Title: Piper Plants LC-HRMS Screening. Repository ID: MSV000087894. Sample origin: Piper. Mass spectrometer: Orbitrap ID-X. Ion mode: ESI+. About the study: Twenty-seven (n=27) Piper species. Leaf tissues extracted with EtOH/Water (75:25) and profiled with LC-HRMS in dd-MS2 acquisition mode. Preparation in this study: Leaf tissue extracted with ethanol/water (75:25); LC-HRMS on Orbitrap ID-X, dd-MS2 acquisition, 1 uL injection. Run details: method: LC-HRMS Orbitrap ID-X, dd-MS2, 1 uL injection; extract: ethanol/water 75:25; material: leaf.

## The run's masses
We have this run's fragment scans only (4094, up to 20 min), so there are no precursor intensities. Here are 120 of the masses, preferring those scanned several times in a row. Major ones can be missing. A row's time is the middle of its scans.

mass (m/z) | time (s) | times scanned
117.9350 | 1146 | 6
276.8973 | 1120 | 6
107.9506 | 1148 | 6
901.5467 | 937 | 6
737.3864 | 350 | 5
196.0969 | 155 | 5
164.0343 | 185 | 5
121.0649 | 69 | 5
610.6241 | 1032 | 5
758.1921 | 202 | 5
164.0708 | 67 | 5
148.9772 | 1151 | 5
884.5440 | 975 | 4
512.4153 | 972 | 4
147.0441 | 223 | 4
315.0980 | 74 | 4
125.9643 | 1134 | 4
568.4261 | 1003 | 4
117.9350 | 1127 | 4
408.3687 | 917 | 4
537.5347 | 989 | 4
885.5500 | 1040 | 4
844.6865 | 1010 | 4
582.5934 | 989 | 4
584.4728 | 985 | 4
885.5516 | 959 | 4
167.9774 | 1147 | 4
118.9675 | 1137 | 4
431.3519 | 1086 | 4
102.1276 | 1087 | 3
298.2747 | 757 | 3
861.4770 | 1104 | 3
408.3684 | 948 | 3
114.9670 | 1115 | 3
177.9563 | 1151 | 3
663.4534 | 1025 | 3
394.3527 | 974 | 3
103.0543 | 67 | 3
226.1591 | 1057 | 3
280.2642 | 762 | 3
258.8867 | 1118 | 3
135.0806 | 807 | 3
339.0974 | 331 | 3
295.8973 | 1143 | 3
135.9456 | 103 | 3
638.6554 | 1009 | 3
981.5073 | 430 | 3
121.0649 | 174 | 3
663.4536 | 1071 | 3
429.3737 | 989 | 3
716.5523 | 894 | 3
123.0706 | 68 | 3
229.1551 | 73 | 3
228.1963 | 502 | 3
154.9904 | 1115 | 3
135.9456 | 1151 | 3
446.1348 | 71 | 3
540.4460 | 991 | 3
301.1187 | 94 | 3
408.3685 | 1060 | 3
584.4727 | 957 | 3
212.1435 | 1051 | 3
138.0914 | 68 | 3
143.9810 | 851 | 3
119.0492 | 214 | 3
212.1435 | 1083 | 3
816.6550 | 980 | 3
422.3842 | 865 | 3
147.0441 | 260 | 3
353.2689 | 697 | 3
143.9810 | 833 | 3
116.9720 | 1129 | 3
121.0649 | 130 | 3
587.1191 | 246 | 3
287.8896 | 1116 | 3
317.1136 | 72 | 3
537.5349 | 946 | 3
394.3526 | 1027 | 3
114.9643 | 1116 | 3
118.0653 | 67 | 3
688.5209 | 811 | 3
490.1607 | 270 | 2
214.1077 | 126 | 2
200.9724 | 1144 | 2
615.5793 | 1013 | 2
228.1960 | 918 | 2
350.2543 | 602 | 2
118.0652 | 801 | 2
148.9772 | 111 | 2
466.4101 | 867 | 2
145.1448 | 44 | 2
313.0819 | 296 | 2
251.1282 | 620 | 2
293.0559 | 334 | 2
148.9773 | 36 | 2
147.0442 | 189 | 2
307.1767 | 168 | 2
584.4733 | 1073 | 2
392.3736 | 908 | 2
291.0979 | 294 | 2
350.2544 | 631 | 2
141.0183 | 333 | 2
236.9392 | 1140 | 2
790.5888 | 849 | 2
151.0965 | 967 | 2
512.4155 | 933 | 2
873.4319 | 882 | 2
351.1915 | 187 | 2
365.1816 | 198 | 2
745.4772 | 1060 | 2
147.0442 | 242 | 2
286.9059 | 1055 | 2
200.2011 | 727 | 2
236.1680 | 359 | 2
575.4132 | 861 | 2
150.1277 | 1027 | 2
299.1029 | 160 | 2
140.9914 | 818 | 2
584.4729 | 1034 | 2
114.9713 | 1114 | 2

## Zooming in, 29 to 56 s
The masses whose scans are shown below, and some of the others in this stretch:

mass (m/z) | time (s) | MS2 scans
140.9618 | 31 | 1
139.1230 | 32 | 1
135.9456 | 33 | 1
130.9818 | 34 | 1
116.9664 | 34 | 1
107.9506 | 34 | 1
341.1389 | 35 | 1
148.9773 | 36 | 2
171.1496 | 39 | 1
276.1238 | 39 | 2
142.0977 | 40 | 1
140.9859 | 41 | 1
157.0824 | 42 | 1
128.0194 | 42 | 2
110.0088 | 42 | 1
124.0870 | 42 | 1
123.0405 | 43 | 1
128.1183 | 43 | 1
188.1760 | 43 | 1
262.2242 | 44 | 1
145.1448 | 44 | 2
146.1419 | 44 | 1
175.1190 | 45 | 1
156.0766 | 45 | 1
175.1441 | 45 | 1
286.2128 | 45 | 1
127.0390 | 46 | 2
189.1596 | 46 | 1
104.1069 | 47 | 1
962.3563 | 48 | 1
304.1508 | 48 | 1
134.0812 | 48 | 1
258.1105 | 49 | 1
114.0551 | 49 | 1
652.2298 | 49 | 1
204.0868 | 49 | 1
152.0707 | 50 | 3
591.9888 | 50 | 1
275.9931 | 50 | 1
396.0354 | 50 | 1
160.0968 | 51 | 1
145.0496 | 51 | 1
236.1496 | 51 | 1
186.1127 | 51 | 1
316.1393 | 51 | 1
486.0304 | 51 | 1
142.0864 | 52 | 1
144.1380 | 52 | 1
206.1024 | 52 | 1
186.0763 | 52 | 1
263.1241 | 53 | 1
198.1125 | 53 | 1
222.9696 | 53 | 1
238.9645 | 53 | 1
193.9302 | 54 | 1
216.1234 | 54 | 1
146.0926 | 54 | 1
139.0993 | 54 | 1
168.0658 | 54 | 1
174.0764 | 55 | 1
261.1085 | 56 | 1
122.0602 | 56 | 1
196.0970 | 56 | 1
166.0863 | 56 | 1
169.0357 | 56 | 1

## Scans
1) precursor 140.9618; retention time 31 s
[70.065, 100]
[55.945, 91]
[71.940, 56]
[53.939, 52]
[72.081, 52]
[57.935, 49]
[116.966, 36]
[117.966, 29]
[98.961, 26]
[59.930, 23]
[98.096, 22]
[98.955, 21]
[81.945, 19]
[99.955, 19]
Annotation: Reads as inorganic or metal-containing ion. Estimated probability 0.65.

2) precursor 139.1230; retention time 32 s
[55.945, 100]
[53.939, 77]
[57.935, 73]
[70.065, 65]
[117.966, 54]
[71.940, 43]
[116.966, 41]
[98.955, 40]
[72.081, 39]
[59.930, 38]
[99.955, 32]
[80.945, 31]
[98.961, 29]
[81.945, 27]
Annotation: Tentative composition C8H15N2+. Some main peaks are unassigned, so the spectrum may be mixed.

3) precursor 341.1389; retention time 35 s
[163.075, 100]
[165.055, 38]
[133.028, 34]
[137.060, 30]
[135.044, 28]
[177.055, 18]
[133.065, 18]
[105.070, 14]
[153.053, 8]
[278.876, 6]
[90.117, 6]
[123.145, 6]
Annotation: The ion is C20H21O5+. Estimated probability 1.00.
Assigned peaks:
177.055 = C10H9O3+
165.055 = C9H9O3+
163.075 = C10H11O2+
137.060 = C8H9O2+
135.044 = C8H7O2+
133.065 = C9H9O+
133.028 = C8H5O2+
105.070 = C8H9+

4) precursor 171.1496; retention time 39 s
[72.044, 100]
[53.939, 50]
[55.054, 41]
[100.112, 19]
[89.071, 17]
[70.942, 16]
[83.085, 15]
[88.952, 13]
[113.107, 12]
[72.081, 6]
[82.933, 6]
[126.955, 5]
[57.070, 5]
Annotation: Likely formula C9H18N2O ([M+H]+, ion C9H19N2O+). Estimated probability 0.91.
Structure candidates for C9H18N2O [M+H]+, most likely first:
3-Cyclohexyl-1,1-dimethylurea, CN(C)C(=O)NC1CCCCC1: 24%
none of these: 76%
Assigned peaks:
113.107 = C6H13N2+
100.112 = C6H14N+
89.071 = C3H9N2O+
83.085 = C6H11+
72.081 = C4H10N+
72.044 = C3H6NO+
57.070 = C4H9+
55.054 = C4H7+

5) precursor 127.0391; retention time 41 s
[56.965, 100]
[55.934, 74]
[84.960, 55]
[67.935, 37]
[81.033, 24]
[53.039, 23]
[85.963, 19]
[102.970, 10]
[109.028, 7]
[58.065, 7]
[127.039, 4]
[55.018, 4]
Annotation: Tentative composition C6H7O3+. Some main peaks are unassigned, so the spectrum may be mixed.

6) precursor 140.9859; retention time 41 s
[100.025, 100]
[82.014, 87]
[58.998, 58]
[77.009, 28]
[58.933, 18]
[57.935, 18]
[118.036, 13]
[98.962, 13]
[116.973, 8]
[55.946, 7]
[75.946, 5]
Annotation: Probably not a sample metabolite as such: magnesium adduct ion, MgC4H5O2S+. Estimated probability 0.54.

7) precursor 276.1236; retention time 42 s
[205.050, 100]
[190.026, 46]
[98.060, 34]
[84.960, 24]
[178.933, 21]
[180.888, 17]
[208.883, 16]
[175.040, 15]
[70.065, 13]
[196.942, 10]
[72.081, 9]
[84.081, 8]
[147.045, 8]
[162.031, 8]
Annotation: Likely formula C15H17NO4 ([M+H]+, ion C15H18NO4+). Estimated probability 0.95.
Structure candidates for C15H17NO4 [M+H]+, most likely first:
COc1cc2c(cc1C=CC(=O)N1CCCC1)OCO2: 49%
COc1cc(C=CC(=O)N2CCCC2)cc2c1OCO2: 5%
none of these: 46%
Assigned peaks:
205.050 = C11H9O4+
190.026 = C10H6O4+•
175.040 = C10H7O3+
147.045 = C9H7O2+
98.060 = C5H8NO+
84.081 = C5H10N+
72.081 = C4H10N+
70.065 = C4H8N+

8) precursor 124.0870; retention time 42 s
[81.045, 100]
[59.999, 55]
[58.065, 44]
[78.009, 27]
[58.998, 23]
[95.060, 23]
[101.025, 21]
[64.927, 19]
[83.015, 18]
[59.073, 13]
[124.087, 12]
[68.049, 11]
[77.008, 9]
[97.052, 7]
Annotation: The ion is C6H10N3+. Estimated probability 1.00.
Structure candidates, most likely first:
Histidinol, NC(CO)Cc1c[nH]cn1 as [M+H-H2O]+: 26%
Ampyzine, CN(C)c1cnccn1 as [M+H]+: 4%
none of these: 70%
Assigned peaks:
124.087 = C6H10N3+ precursor
95.060 = C5H7N2+
81.045 = C4H5N2+
68.049 = C4H6N+
58.065 = C3H8N+

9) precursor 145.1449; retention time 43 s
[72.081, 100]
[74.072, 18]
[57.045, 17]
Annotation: Likely formula C6H16N4 ([M+H]+, ion C6H17N4+). Estimated probability 0.98. Class: Organonitrogen compounds.
Structure candidates for C6H16N4 [M+H]+, most likely first:
N6-Methylagmatine, CNC(=N)NCCCCN: 11%
1-(4-aminobutyl)-1-methylguanidine, CN(CCCCN)C(=N)N (in silico): 4%
none of these: 85%
Assigned peaks:
72.081 = C4H10N+
57.045 = C2H5N2+

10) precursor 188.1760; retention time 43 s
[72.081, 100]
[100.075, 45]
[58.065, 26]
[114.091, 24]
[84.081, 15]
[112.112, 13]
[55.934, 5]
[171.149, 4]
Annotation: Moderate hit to N1-Acetylspermidine, CC(=O)NCCCNCCCCN; C9H21N3O as [M+H]+. The formula is firmer than the structure.
Assigned peaks:
171.149 = C9H19N2O+
114.091 = C6H12NO+
112.112 = C7H14N+
100.075 = C5H10NO+
84.081 = C5H10N+
72.081 = C4H10N+
58.065 = C3H8N+

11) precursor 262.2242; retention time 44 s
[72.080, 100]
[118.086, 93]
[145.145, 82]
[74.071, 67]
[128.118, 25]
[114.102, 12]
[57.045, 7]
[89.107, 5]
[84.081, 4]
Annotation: Formula candidates: C11H28N5O2+ 0.55. The first would be C11H27N5O2 as [M+H]+. Assuming C11H28N5O2+: assigned product ions: 145.145 C6H17N4+, 128.118 C6H14N3+, 118.086 C5H12NO2+, 114.102 C5H12N3+, 89.107 C4H13N2+, 84.081 C5H10N+, 72.080 C4H10N+, 57.045 C2H5N2+.

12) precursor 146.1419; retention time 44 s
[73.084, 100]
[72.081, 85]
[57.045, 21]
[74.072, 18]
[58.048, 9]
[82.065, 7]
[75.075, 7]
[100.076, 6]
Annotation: Low-mass fragments fit 74.072 C2H8N3+, 72.081 C4H10N+, 57.045 C2H5N2+.

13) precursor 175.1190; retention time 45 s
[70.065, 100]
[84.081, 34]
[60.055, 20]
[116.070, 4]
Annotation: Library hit: Arginine; C6H14N4O2; [M+H]+; N=C(N)NCCCC(N)C(=O)O.
Assigned peaks:
116.070 = C5H10NO2+ (*CCCC(N)C(=O)O)
70.065 = C4H8N+

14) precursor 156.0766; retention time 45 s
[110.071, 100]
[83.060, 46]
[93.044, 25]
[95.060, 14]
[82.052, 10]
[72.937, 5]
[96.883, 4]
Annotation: Neutral formula C6H9N3O2 ([M+H]+); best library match histidine, SMILES NC(Cc1cnc[nH]1)C(=O)O.
Assigned peaks:
110.071 = C5H8N3+ histidine immonium
95.060 = C5H7N2+
93.044 = C5H5N2+
83.060 = C4H7N2+ (*Cc1cnc[nH]1)

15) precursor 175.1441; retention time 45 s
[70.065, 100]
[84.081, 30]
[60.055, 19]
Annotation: The ion is C8H19N2O2+. Estimated probability 1.00.
Assigned peaks:
84.081 = C5H10N+
70.065 = C4H8N+

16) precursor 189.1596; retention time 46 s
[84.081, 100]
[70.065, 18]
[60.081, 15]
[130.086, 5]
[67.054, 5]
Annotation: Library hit: Nepsilon,nepsilon,nepsilon-trimethyllysine; C9H20N2O2; [M+H]+; C[N+](C)(C)CCCCC(N)C(=O)[O-].
Assigned peaks:
130.086 = C6H12NO2+
84.081 = C5H10N+
67.054 = C5H7+
60.081 = C3H10N+ protonated trimethylamine

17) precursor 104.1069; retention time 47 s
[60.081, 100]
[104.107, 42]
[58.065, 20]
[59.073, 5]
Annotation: The ion is C5H14NO+. May be an in-source fragment. Estimated probability 1.00.
Assigned peaks:
104.107 = C5H14NO+ precursor
60.081 = C3H10N+
58.065 = C3H8N+

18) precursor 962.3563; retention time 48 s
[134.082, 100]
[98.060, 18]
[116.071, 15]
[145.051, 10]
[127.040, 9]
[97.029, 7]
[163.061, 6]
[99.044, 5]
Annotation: Low-mass fragments fit 145.051 C7H5N4+, 98.060 C5H8NO+, 97.029 C5H5O2+.

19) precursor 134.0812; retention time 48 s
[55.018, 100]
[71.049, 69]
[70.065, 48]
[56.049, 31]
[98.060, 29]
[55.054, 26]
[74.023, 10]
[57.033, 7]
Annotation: The ion is C5H12NO3+. Estimated probability 1.00. Class: Carboxylic acids and derivatives.
Assigned peaks:
98.060 = C5H8NO+
74.023 = C2H4NO2+
71.049 = C4H7O+
70.065 = C4H8N+
57.033 = C3H5O+
56.049 = C3H6N+
55.054 = C4H7+
55.018 = C3H3O+

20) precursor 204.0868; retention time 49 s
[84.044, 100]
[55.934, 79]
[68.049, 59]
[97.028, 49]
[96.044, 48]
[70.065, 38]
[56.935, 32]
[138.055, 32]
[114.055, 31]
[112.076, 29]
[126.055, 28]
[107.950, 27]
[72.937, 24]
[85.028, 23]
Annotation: The ion is C8H14NO5+. Estimated probability 1.00.
Assigned peaks:
138.055 = C7H8NO2+
126.055 = C6H8NO2+
114.055 = C5H8NO2+
112.076 = C6H10NO+
97.028 = C5H5O2+
96.044 = C5H6NO+
85.028 = C4H5O2+
84.044 = C4H6NO+
70.065 = C4H8N+
68.049 = C4H6N+

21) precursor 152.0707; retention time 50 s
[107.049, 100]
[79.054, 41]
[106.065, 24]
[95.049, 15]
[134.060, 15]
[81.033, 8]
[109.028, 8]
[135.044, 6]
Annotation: The ion is C8H10NO2+. Estimated probability 1.00.
Assigned peaks:
135.044 = C8H7O2+
134.060 = C8H8NO+
109.028 = C6H5O2+
107.049 = C7H7O+
106.065 = C7H8N+
95.049 = C6H7O+
81.033 = C5H5O+
79.054 = C6H7+

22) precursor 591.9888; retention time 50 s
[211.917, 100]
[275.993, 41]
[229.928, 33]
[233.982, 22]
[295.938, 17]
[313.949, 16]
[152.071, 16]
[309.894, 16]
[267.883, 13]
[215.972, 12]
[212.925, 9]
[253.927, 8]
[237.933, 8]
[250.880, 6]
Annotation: Reads as inorganic or metal-containing ion. Estimated probability 0.80.

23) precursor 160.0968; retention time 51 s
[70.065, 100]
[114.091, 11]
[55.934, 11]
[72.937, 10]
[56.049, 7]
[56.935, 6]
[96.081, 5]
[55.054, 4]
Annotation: Likely formula C7H13NO3 ([M+H]+, ion C7H14NO3+). Estimated probability 0.74.
Assigned peaks:
114.091 = C6H12NO+
96.081 = C6H10N+
70.065 = C4H8N+
56.049 = C3H6N+
55.054 = C4H7+

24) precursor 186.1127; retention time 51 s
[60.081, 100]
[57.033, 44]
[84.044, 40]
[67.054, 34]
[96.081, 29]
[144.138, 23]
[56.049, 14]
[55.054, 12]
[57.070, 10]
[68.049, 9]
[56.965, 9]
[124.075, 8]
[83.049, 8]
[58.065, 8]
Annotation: The ion is C9H16NO3+. Estimated probability 0.96.
Assigned peaks:
124.075 = C7H10NO+
96.081 = C6H10N+
84.044 = C4H6NO+
83.049 = C5H7O+
68.049 = C4H6N+
67.054 = C5H7+
60.081 = C3H10N+
58.065 = C3H8N+
57.070 = C4H9+
57.033 = C3H5O+
56.049 = C3H6N+
55.054 = C4H7+

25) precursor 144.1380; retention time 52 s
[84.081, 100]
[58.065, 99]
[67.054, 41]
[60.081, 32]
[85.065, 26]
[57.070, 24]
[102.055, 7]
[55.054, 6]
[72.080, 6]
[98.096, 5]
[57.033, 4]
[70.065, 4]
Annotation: The ion is C8H18NO+. Estimated probability 1.00.
Assigned peaks:
98.096 = C6H12N+
85.065 = C5H9O+
84.081 = C5H10N+
72.080 = C4H10N+
70.065 = C4H8N+
67.054 = C5H7+
60.081 = C3H10N+
58.065 = C3H8N+
57.070 = C4H9+
57.033 = C3H5O+
55.054 = C4H7+

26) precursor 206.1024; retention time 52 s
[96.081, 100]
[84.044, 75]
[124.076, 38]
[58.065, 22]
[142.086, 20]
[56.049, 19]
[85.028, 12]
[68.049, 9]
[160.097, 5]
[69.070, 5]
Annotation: Likely formula C8H15NO5 ([M+H]+, ion C8H16NO5+). Estimated probability 1.00. Class: Carboxylic acids and derivatives.
Structure candidates for C8H15NO5 [M+H]+, most likely first:
2-(2-hydroxypropylamino)pentanedioic acid, CC(O)CNC(CCC(=O)O)C(=O)O: 19%
none of these: 81%
Assigned peaks:
160.097 = C7H14NO3+
142.086 = C7H12NO2+
124.076 = C7H10NO+
96.081 = C6H10N+
85.028 = C4H5O2+
84.044 = C4H6NO+
69.070 = C5H9+
68.049 = C4H6N+
58.065 = C3H8N+
56.049 = C3H6N+

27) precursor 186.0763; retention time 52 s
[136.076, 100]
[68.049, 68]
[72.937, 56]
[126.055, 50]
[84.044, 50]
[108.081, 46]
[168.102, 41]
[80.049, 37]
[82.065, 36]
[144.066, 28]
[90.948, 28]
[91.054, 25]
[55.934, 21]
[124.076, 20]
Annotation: The ion is C8H12NO4+. Estimated probability 0.99.
Assigned peaks:
144.066 = C6H10NO3+
126.055 = C6H8NO2+
124.076 = C7H10NO+
108.081 = C7H10N+
91.054 = C7H7+
84.044 = C4H6NO+
82.065 = C5H8N+
80.049 = C5H6N+
68.049 = C4H6N+

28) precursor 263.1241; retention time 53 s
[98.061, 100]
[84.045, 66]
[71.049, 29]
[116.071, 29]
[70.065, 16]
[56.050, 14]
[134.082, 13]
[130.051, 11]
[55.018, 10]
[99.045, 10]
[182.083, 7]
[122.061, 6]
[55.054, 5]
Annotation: Likely formula C10H18N2O6 ([M+H]+, ion C10H19N2O6+). Estimated probability 0.99. Class: Carboxylic acids and derivatives.
Structure candidates for C10H18N2O6 [M+H]+, most likely first:
NC(CCC(=O)NC(CO)CCC(=O)O)C(=O)O (in silico): 6%
NC(CCC(=O)NCC(O)CCC(=O)O)C(=O)O (in silico): 6%
none of these: 88%
Assigned peaks:
130.051 = C5H8NO3+
122.061 = C7H8NO+
116.071 = C5H10NO2+
99.045 = C5H7O2+
98.061 = C5H8NO+
84.045 = C4H6NO+
71.049 = C4H7O+
70.065 = C4H8N+
56.050 = C3H6N+
55.054 = C4H7+
55.018 = C3H3O+

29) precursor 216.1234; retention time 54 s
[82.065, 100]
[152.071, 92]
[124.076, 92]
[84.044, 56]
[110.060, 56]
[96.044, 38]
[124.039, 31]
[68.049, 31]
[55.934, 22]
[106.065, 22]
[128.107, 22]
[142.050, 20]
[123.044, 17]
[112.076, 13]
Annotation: The ion is C10H18NO4+. Estimated probability 0.99.
Assigned peaks:
152.071 = C8H10NO2+
142.050 = C6H8NO3+
128.107 = C7H14NO+
124.076 = C7H10NO+
123.044 = C7H7O2+
112.076 = C6H10NO+
110.060 = C6H8NO+
106.065 = C7H8N+
96.044 = C5H6NO+
84.044 = C4H6NO+
82.065 = C5H8N+
68.049 = C4H6N+

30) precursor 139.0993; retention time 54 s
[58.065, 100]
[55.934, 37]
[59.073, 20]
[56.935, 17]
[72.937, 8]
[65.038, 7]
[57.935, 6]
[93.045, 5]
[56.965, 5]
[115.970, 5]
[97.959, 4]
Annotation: Low-mass fragments fit 93.045 C5H5N2+, 65.038 C5H5+, 58.065 C3H8N+.

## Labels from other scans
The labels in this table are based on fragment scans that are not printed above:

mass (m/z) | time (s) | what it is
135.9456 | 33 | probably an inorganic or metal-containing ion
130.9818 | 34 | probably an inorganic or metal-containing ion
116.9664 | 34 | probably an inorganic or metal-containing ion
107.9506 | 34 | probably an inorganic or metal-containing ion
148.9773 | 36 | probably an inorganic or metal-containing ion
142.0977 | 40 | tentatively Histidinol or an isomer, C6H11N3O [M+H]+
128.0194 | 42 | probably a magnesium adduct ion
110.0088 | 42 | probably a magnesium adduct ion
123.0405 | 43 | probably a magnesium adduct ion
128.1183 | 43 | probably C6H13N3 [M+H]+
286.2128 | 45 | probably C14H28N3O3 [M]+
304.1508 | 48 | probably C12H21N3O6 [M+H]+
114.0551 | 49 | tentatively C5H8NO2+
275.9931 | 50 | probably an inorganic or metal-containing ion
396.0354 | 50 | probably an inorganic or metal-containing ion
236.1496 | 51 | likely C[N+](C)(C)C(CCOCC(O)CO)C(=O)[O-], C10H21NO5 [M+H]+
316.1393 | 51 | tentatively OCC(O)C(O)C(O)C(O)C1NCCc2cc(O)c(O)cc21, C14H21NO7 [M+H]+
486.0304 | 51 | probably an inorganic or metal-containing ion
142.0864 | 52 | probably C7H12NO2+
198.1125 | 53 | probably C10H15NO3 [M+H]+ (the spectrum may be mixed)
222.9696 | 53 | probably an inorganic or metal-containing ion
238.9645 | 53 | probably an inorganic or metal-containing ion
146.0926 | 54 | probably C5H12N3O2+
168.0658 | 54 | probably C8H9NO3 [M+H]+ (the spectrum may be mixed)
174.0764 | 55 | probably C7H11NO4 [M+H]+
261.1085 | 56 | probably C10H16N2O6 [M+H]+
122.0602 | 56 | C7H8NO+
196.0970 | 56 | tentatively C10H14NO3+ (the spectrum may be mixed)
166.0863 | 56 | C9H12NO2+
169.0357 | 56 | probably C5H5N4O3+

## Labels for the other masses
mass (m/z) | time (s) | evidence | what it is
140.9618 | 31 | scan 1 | probably an inorganic or metal-containing ion
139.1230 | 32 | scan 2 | tentatively C8H15N2+ (the spectrum may be mixed)
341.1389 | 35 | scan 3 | C20H21O5+
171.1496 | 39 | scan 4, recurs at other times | probably C9H18N2O [M+H]+ (perhaps background, or a peak's tail)
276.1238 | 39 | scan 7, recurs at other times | probably C15H17NO4 [M+H]+ (perhaps background, or a peak's tail)
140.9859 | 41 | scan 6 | probably a magnesium adduct ion
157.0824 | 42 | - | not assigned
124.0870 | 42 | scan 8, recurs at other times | C6H10N3+ (perhaps background, or a peak's tail)
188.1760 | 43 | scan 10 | tentatively N1-Acetylspermidine or an isomer, C9H21N3O [M+H]+
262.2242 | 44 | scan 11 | not assigned
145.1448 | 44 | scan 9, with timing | probably [M+NH4]+ of the molecule that gives 128.1183 (C6H13N3)
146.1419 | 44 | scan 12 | not assigned
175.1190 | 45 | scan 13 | putatively Arginine, C6H14N4O2 [M+H]+
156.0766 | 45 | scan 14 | putatively histidine, C6H9N3O2 [M+H]+
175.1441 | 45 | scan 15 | C8H19N2O2+
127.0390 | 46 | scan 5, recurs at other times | tentatively C6H7O3+ (the spectrum may be mixed) (perhaps background, or a peak's tail)
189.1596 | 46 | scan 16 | putatively Nepsilon,nepsilon,nepsilon-trimethyllysine, C9H20N2O2 [M+H]+
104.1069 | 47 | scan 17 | C5H14NO+
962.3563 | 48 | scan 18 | not assigned
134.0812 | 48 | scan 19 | C5H12NO3+
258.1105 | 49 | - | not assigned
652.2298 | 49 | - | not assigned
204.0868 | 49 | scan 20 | C8H14NO5+
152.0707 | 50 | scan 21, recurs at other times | C8H10NO2+ (perhaps background, or a peak's tail)
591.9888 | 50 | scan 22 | probably an inorganic or metal-containing ion
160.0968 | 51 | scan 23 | probably C7H13NO3 [M+H]+
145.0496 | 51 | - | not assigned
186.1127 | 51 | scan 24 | C9H16NO3+
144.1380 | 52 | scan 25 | C8H18NO+
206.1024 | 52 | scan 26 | probably C8H15NO5 [M+H]+
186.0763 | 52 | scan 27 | C8H12NO4+
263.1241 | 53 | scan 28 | probably C10H18N2O6 [M+H]+
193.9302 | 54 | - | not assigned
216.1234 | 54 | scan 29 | C10H18NO4+
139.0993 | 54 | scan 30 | not assigned

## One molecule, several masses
- At 43 s, 2 masses probably come from one molecule, C6H13N3: 128.1183 [M+H]+ and 145.1448 [M+NH4]+.